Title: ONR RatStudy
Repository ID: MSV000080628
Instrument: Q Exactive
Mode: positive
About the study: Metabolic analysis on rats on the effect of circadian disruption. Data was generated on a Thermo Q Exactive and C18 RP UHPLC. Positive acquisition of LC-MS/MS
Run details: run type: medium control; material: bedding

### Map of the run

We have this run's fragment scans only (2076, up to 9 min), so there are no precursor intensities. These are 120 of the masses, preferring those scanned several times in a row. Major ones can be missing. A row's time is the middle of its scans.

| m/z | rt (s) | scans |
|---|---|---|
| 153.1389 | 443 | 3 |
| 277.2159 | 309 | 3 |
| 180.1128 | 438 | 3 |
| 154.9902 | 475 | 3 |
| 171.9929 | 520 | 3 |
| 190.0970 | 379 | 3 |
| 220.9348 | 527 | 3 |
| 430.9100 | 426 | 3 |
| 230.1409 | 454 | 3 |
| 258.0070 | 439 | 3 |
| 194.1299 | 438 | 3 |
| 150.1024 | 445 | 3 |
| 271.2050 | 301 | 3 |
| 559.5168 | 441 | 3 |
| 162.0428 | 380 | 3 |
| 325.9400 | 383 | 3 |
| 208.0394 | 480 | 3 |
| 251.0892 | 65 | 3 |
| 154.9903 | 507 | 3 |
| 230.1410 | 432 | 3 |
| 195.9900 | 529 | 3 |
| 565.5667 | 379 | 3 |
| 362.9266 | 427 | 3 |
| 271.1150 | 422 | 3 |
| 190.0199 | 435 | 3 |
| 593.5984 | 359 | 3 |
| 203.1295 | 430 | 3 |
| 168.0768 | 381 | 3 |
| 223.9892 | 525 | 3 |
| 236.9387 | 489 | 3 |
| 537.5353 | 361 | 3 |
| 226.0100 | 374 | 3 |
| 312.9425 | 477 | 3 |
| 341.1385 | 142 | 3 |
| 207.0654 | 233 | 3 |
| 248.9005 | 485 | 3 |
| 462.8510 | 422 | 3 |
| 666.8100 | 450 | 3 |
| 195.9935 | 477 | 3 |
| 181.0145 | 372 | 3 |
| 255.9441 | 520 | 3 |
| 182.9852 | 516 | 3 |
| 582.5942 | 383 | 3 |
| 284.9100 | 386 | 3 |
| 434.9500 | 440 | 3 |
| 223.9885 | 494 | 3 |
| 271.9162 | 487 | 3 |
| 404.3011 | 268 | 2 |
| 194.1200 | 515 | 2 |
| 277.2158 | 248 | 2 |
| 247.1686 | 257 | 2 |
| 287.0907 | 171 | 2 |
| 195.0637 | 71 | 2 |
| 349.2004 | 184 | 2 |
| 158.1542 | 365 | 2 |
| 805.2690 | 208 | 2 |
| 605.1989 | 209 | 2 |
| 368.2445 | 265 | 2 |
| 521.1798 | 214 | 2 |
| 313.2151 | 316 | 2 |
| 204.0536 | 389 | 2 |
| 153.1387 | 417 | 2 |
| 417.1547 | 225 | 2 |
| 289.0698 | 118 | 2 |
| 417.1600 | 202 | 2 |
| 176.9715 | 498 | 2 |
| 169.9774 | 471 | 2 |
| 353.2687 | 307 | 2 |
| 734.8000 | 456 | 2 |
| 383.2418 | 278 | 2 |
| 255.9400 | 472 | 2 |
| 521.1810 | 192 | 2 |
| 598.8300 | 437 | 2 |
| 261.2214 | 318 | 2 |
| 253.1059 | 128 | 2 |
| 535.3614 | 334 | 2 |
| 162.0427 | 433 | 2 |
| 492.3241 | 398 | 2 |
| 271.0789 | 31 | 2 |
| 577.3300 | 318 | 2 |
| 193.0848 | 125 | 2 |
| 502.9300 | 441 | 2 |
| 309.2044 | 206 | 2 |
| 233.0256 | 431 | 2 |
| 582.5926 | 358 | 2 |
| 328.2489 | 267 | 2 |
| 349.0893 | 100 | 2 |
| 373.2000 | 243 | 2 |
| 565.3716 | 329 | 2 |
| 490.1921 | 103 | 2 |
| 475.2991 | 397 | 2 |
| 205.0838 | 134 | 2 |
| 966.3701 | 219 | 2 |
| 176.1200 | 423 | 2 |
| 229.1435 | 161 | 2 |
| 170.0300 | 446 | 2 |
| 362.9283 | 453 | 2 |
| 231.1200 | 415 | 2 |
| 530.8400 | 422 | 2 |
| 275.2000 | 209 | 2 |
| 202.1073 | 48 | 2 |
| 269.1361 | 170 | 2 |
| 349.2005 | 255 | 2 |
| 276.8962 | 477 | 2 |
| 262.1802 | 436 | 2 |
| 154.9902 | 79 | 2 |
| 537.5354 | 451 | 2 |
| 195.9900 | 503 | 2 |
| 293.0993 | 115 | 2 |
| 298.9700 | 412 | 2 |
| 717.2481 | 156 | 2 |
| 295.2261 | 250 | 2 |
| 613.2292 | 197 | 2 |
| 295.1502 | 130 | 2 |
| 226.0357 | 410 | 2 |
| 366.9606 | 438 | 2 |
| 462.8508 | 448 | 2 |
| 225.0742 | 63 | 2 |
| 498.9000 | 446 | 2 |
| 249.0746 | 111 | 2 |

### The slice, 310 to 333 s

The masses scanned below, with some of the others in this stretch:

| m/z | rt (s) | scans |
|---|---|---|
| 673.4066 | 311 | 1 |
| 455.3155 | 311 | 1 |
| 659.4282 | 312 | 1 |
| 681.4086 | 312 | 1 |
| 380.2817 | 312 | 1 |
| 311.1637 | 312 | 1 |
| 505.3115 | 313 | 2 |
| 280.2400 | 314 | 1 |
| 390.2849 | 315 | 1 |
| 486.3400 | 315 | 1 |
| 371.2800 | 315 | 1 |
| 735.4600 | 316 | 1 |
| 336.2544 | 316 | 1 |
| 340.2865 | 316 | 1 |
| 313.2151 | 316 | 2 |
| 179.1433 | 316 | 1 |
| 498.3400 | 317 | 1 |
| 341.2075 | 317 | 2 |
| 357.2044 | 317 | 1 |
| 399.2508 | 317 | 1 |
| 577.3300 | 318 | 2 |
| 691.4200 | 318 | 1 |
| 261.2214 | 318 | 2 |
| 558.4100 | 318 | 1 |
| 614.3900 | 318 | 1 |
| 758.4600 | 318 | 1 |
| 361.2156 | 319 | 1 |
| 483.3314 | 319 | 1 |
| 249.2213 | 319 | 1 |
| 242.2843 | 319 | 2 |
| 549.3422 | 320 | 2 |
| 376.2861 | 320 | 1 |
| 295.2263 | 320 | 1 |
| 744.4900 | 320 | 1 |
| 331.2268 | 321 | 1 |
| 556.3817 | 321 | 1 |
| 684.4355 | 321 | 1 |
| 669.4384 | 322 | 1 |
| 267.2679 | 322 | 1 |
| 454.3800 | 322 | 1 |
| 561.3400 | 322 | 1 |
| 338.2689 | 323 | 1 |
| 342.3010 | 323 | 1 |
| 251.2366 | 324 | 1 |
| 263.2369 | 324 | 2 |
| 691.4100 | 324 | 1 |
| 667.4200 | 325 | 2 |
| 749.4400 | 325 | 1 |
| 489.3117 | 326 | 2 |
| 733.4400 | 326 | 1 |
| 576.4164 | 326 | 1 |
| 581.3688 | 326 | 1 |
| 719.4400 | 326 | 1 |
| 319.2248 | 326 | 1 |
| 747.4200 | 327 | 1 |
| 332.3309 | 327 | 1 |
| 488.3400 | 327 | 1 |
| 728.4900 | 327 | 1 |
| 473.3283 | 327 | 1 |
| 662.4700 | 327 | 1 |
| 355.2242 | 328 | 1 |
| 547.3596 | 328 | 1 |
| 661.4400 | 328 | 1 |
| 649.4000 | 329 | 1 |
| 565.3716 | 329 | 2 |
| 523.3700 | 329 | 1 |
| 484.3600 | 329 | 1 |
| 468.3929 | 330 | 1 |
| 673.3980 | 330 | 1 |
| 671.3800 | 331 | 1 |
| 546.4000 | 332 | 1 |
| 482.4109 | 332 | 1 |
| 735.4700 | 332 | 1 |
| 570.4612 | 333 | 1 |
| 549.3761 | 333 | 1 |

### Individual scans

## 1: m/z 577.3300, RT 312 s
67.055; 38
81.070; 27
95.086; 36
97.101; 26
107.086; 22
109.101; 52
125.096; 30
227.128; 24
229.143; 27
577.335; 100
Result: Formula candidates: C39H45O4+ 0.18. Small ions: 109.101 C8H13+, 107.086 C8H11+, 97.101 C7H13+, 95.086 C7H11+, 81.070 C6H9+, 67.055 C5H7+.

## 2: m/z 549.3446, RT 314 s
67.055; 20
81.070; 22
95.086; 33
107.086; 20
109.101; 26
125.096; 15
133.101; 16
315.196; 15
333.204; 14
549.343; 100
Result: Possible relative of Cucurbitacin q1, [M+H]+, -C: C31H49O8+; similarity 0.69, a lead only. Formula candidates: C31H49O8+ 0.22. Small ions: 133.101 C10H13+, 109.101 C8H13+, 107.086 C8H11+, 95.086 C7H11+, 81.070 C6H9+, 67.055 C5H7+.

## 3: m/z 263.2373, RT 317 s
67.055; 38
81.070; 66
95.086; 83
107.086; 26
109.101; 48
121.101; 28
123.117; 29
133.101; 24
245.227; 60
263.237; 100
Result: Ion formula C18H31O+; adduct and structure open. Estimated probability 1.00. Class: Fatty Acyls.
Annotated peaks: 263.237 precursor; 245.227 C18H29+ loss of H2O; 133.101 C10H13+; 123.117 C9H15+; 121.101 C9H13+; 109.101 C8H13+; 107.086 C8H11+; 95.086 C7H11+; 81.070 C6H9+; 67.055 C5H7+

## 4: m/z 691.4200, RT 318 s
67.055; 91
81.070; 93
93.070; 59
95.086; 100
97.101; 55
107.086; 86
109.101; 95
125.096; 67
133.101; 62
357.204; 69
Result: Best ion formula, uncertain: C40H60NaO8+. A better scan would help confirm this. Estimated probability 0.63.
Annotated peaks: 133.101 C10H13+; 125.096 C8H13O+; 109.101 C8H13+; 107.086 C8H11+; 97.101 C7H13+; 95.086 C7H11+; 93.070 C7H9+; 81.070 C6H9+; 67.055 C5H7+

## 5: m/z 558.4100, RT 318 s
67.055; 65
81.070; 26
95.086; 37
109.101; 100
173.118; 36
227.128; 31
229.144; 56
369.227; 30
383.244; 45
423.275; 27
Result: Small ions: 109.101 C8H13+, 95.086 C7H11+, 81.070 C6H9+, 67.055 C5H7+.

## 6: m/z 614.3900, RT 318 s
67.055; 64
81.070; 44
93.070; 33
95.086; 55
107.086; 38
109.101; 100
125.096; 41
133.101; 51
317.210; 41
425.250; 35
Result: Formula candidates: C32H56NO10+ 0.33. Small ions: 133.101 C10H13+, 109.101 C8H13+, 107.086 C8H11+, 95.086 C7H11+, 93.070 C7H9+, 81.070 C6H9+, 67.055 C5H7+.

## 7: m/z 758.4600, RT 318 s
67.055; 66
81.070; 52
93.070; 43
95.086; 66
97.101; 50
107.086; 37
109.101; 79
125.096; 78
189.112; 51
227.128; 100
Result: Formula candidates: C39H69NO11P+ 0.15. Small ions: 109.101 C8H13+, 107.086 C8H11+, 97.101 C7H13+, 95.086 C7H11+, 93.070 C7H9+, 81.070 C6H9+, 67.055 C5H7+.

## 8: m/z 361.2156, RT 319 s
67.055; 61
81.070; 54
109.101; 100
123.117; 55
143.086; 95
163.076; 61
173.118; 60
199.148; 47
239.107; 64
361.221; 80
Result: Formula candidates: C25H29O2+ 0.69; C17H33N2O4S+ 0.16. Under C25H29O2+: peaks explained: 239.107 C16H15O2+, 199.148 C15H19+, 163.076 C10H11O2+, 143.086 C11H11+, 123.117 C9H15+, 109.101 C8H13+, 81.070 C6H9+, 67.055 C5H7+.

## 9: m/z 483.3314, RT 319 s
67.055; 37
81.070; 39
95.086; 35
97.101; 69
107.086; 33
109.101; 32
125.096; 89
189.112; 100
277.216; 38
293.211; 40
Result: Best ion formula, uncertain: C27H47O7+. The call may need more than this one scan. Estimated probability 0.63.
Annotated peaks: 293.211 C18H29O3+; 277.216 C18H29O2+; 189.112 C9H17O4+; 125.096 C8H13O+; 109.101 C8H13+; 107.086 C8H11+; 97.101 C7H13+; 95.086 C7H11+; 81.070 C6H9+; 67.055 C5H7+

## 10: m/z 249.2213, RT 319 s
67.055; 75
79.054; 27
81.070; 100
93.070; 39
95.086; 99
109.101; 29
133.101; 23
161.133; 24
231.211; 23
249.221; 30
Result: Ion formula C17H29O+; adduct and structure open. Estimated probability 1.00.
Annotated peaks: 249.221 precursor; 231.211 C17H27+ loss of H2O; 161.133 C12H17+ loss of C5H12O; 133.101 C10H13+; 109.101 C8H13+; 95.086 C7H11+; 93.070 C7H9+; 81.070 C6H9+; 79.054 C6H7+; 67.055 C5H7+

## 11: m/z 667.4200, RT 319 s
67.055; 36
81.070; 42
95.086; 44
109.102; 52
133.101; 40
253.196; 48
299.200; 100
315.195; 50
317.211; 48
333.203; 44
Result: Formula candidates: C40H59O8+ 0.19. Small ions: 133.101 C10H13+, 109.102 C8H13+, 95.086 C7H11+, 81.070 C6H9+, 67.055 C5H7+.

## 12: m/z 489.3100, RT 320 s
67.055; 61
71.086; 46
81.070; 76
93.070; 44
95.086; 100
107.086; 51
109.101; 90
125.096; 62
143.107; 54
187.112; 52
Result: Formula candidates: C31H41N2O3+ 0.23. Small ions: 109.101 C8H13+, 107.086 C8H11+, 95.086 C7H11+, 93.070 C7H9+, 81.070 C6H9+, 71.086 C5H11+, 67.055 C5H7+.

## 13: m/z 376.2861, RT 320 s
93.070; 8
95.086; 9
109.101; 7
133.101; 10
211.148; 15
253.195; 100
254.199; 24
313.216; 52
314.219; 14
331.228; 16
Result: C23H38NO3+; most likely C23H34O3 as [M+NH4]+. No structure assigned.

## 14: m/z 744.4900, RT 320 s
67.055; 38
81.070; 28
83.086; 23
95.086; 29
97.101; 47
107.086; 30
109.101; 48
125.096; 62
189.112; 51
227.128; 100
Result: Best ion formula, uncertain: C39H70NO12+. Estimated probability 0.60.
Annotated peaks: 227.128 C12H19O4+; 189.112 C9H17O4+; 125.096 C8H13O+; 109.101 C8H13+; 107.086 C8H11+; 97.101 C7H13+; 95.086 C7H11+; 83.086 C6H11+; 81.070 C6H9+; 67.055 C5H7+

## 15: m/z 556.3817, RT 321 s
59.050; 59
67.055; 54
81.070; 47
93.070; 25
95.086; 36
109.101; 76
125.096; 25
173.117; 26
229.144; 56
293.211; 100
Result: C30H54NO8+; most likely C30H50O8 as [M+NH4]+. No structure assigned. Estimated probability 0.75.
Annotated peaks: 293.211 C18H29O3+; 229.144 C12H21O4+; 173.117 C9H17O3+; 125.096 C8H13O+; 109.101 C8H13+; 95.086 C7H11+; 93.070 C7H9+; 81.070 C6H9+; 67.055 C5H7+; 59.050 C3H7O+

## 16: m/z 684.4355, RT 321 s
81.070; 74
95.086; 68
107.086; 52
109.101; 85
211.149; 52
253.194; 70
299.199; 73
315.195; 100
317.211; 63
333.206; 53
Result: Small ions: 109.101 C8H13+, 107.086 C8H11+, 95.086 C7H11+, 81.070 C6H9+.

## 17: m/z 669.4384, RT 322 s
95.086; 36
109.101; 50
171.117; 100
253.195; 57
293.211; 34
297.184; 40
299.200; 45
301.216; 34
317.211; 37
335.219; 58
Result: Formula candidates: C40H61O8+ 0.11. Small ions: 171.117 C13H15+, 109.101 C8H13+, 95.086 C7H11+.

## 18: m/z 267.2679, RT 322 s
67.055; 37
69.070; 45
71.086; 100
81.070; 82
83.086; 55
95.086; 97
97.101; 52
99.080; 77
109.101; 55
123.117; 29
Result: Ion formula C18H35O+; adduct and structure open. Estimated probability 1.00.
Annotated peaks: 123.117 C9H15+; 109.101 C8H13+; 99.080 C6H11O+; 97.101 C7H13+; 95.086 C7H11+; 83.086 C6H11+; 81.070 C6H9+; 71.086 C5H11+; 69.070 C5H9+; 67.055 C5H7+

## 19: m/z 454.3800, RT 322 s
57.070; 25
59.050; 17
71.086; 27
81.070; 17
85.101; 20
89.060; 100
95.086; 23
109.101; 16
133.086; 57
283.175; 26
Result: Small ions: 109.101 C8H13+, 95.086 C7H11+, 89.060 C4H9O2+, 85.101 C6H13+, 81.070 C6H9+, 71.086 C5H11+, 59.050 C3H7O+, 57.070 C4H9+.

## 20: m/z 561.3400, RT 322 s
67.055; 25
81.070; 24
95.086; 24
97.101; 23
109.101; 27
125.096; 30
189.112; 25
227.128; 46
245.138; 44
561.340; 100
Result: Appears at about the same time as scan 15, and the two masses fit one molecule, C30H50O8, as [M+NH4]+ there and [M+Na]+ here. The ion is then C30H50NaO8+.
Annotated peaks: 561.340 precursor; 245.138 C12H21O5+; 227.128 C12H19O4+; 189.112 C9H17O4+; 125.096 C8H13O+; 109.101 C8H13+; 97.101 C7H13+; 95.086 C7H11+; 81.070 C6H9+; 67.055 C5H7+

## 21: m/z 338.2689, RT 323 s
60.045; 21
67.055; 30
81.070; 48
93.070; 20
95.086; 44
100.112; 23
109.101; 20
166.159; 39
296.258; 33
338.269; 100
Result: Ion formula C20H36NO3+; adduct and structure open. Estimated probability 1.00.
Annotated peaks: 338.269 precursor; 296.258 C18H34NO2+ loss of C2H2O; 166.159 C11H20N+; 109.101 C8H13+; 100.112 C6H14N+; 95.086 C7H11+; 93.070 C7H9+; 81.070 C6H9+; 67.055 C5H7+; 60.045 C2H6NO+

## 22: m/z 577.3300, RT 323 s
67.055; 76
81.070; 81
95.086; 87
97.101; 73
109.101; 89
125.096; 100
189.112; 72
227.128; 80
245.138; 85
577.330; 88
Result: Formula candidates: C39H45O4+ 0.27. Small ions: 109.101 C8H13+, 97.101 C7H13+, 95.086 C7H11+, 81.070 C6H9+, 67.055 C5H7+.

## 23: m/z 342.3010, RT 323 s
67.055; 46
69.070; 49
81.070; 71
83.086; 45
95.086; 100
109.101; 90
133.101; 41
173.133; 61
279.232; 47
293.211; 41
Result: C20H40NO3+; most likely C20H36O3 as [M+NH4]+. No structure assigned. Estimated probability 0.92.
Annotated peaks: 279.232 C18H31O2+; 173.133 C13H17+; 133.101 C10H13+; 109.101 C8H13+; 95.086 C7H11+; 83.086 C6H11+; 81.070 C6H9+; 69.070 C5H9+; 67.055 C5H7+

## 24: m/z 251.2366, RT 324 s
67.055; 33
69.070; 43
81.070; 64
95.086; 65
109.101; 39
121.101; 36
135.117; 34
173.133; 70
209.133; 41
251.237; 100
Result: Ion formula C17H31O+; adduct and structure open. Estimated probability 0.99.
Annotated peaks: 251.237 precursor; 135.117 C10H15+; 121.101 C9H13+; 109.101 C8H13+; 95.086 C7H11+; 81.070 C6H9+; 69.070 C5H9+; 67.055 C5H7+

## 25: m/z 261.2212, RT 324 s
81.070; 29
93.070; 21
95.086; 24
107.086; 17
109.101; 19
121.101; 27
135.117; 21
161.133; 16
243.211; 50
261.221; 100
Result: Ion formula C18H29O+; adduct and structure open. Estimated probability 1.00.
Annotated peaks: 261.221 precursor; 243.211 C18H27+ loss of H2O; 161.133 C12H17+; 135.117 C10H15+; 121.101 C9H13+; 109.101 C8H13+; 107.086 C8H11+; 95.086 C7H11+; 93.070 C7H9+; 81.070 C6H9+

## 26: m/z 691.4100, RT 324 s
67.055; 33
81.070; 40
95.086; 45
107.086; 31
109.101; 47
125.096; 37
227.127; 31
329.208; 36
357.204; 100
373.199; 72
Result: Small ions: 109.101 C8H13+, 107.086 C8H11+, 95.086 C7H11+, 81.070 C6H9+, 67.055 C5H7+.

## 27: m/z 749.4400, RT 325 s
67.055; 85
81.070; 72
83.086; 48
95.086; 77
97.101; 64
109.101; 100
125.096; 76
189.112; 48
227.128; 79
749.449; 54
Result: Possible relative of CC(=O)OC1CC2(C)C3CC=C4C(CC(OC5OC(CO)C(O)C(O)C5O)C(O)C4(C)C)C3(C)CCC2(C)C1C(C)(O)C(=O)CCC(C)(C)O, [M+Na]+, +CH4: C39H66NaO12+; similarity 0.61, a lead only. Small ions: 109.101 C8H13+, 97.101 C7H13+, 95.086 C7H11+, 83.086 C6H11+, 81.070 C6H9+, 67.055 C5H7+.

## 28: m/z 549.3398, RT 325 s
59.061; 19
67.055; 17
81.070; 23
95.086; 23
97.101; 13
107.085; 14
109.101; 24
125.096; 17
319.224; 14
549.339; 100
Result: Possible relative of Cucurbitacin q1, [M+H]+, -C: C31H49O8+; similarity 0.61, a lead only. Small ions: 109.101 C8H13+, 107.085 C8H11+, 97.101 C7H13+, 95.086 C7H11+, 81.070 C6H9+, 67.055 C5H7+, 59.061 C2H7N2+.

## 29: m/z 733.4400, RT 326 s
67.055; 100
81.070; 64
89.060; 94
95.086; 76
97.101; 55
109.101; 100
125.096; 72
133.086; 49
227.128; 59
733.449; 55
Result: Small ions: 109.101 C8H13+, 97.101 C7H13+, 95.086 C7H11+, 89.060 C4H9O2+, 81.070 C6H9+, 67.055 C5H7+.

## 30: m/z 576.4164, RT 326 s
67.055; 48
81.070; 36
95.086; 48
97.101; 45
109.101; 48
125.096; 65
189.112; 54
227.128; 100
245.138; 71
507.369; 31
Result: Small ions: 109.101 C8H13+, 97.101 C7H13+, 95.086 C7H11+, 81.070 C6H9+, 67.055 C5H7+.

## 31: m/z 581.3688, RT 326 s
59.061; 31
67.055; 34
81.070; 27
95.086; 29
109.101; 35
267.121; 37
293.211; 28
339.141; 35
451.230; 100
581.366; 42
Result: Best ion formula, uncertain: C30H54NaO9+. Another ion of the same compound would help confirm this. Estimated probability 0.65.
Annotated peaks: 581.366 precursor; 451.230 C22H36NaO8+; 339.141 C15H24NaO7+; 267.121 C12H20NaO5+; 109.101 C8H13+; 95.086 C7H11+; 81.070 C6H9+; 67.055 C5H7+

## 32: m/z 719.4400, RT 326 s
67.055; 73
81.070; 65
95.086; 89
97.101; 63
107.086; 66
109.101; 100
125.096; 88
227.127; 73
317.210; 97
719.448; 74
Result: Formula candidates: C40H63O11+ 0.09. Small ions: 109.101 C8H13+, 107.086 C8H11+, 97.101 C7H13+, 95.086 C7H11+, 81.070 C6H9+, 67.055 C5H7+.

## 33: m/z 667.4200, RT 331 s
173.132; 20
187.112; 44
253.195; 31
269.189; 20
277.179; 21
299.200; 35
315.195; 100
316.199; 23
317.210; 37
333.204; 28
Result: Formula candidates: C40H59O8+ 0.16.

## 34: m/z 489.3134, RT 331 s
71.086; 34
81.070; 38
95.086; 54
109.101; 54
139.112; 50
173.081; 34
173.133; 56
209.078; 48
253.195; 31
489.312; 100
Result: Small ions: 173.133 C13H17+, 109.101 C8H13+, 95.086 C7H11+, 81.070 C6H9+, 71.086 C5H11+.

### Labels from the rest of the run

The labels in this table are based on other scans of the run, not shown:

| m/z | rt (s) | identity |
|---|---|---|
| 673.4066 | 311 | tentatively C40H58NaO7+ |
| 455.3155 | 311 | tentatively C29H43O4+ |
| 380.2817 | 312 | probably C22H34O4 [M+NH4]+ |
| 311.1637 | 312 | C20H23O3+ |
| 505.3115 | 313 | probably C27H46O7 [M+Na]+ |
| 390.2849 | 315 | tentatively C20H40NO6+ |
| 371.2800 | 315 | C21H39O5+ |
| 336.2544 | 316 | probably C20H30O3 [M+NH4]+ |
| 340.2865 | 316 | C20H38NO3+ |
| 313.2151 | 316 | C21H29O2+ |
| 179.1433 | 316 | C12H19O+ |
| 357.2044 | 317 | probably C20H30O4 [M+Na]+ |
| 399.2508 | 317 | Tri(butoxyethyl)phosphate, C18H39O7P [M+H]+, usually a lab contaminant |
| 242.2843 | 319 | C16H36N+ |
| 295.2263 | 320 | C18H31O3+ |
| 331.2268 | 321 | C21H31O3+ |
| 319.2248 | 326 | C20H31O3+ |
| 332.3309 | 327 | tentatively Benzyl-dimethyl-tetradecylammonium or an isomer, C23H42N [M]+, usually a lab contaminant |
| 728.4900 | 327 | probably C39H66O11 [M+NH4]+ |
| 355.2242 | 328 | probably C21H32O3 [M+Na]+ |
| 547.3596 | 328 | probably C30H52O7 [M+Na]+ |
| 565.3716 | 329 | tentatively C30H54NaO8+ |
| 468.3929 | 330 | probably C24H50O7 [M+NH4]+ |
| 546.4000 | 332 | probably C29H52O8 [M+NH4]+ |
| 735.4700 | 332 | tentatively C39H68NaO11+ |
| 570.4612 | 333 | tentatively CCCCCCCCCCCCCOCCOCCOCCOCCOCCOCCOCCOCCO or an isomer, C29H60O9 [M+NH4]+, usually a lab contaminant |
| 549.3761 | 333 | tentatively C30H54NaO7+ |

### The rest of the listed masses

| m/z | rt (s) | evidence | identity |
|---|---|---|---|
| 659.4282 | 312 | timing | probably [2M+Na]+ of the molecule that gives 336.2544 (C20H30O3) |
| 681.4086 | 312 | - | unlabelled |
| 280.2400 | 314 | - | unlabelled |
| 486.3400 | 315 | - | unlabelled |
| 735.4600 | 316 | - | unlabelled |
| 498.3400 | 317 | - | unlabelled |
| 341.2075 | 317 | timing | probably [M+Na]+ of the molecule that gives 336.2544 (C20H30O3) |
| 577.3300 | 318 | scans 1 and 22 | unlabelled |
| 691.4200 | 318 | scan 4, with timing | probably [2M+Na]+ of the molecule that gives 357.2044 (C20H30O4) |
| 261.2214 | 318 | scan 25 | C18H29O+ |
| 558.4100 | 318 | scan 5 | unlabelled |
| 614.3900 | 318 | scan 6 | unlabelled |
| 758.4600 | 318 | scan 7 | unlabelled |
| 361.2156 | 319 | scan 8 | unlabelled |
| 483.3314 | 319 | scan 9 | tentatively C27H47O7+ |
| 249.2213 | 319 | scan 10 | C17H29O+ |
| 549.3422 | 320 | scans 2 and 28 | unlabelled |
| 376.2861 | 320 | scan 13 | probably C23H34O3 [M+NH4]+ |
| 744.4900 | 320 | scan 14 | tentatively C39H70NO12+ |
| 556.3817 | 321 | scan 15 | probably C30H50O8 [M+NH4]+ |
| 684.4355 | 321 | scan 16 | unlabelled |
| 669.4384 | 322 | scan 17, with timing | probably [2M+H]+ of the molecule that gives 357.2044 (C20H30O4) |
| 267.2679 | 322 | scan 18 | C18H35O+ |
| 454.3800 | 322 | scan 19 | unlabelled |
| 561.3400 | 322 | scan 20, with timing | probably [M+Na]+ of the molecule that gives 556.3817 (C30H50O8) |
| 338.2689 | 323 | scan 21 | C20H36NO3+ |
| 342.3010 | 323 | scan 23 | probably C20H36O3 [M+NH4]+ |
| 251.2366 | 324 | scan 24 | C17H31O+ |
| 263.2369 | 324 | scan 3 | C18H31O+ |
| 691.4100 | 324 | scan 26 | unlabelled |
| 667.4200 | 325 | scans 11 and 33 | unlabelled |
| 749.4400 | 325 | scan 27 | unlabelled |
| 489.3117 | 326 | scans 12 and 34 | unlabelled |
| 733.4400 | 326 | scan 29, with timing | probably [M+Na]+ of the molecule that gives 728.4900 (C39H66O11) |
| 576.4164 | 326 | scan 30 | unlabelled |
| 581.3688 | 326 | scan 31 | tentatively C30H54NaO9+ |
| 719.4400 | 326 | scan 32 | unlabelled |
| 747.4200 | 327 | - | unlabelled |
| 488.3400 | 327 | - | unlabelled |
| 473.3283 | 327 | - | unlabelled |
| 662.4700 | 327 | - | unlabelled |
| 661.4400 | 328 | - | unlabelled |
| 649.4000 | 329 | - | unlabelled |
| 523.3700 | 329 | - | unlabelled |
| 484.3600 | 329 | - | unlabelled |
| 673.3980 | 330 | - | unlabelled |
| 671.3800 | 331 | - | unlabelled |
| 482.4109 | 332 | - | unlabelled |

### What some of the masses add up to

- At 316 s, 3 masses probably come from one molecule, C20H30O3: 336.2544 [M+NH4]+, 341.2075 [M+Na]+ and 659.4282 [2M+Na]+.
- At 317 s, 3 masses probably come from one molecule, C20H30O4: 357.2044 [M+Na]+, 669.4384 [2M+H]+ and 691.4200 [2M+Na]+.
- At 321 s, 2 masses probably come from one molecule, C30H50O8: 556.3817 [M+NH4]+ and 561.3400 [M+Na]+.
- At 327 s, 2 masses probably come from one molecule, C39H66O11: 728.4900 [M+NH4]+ and 733.4400 [M+Na]+.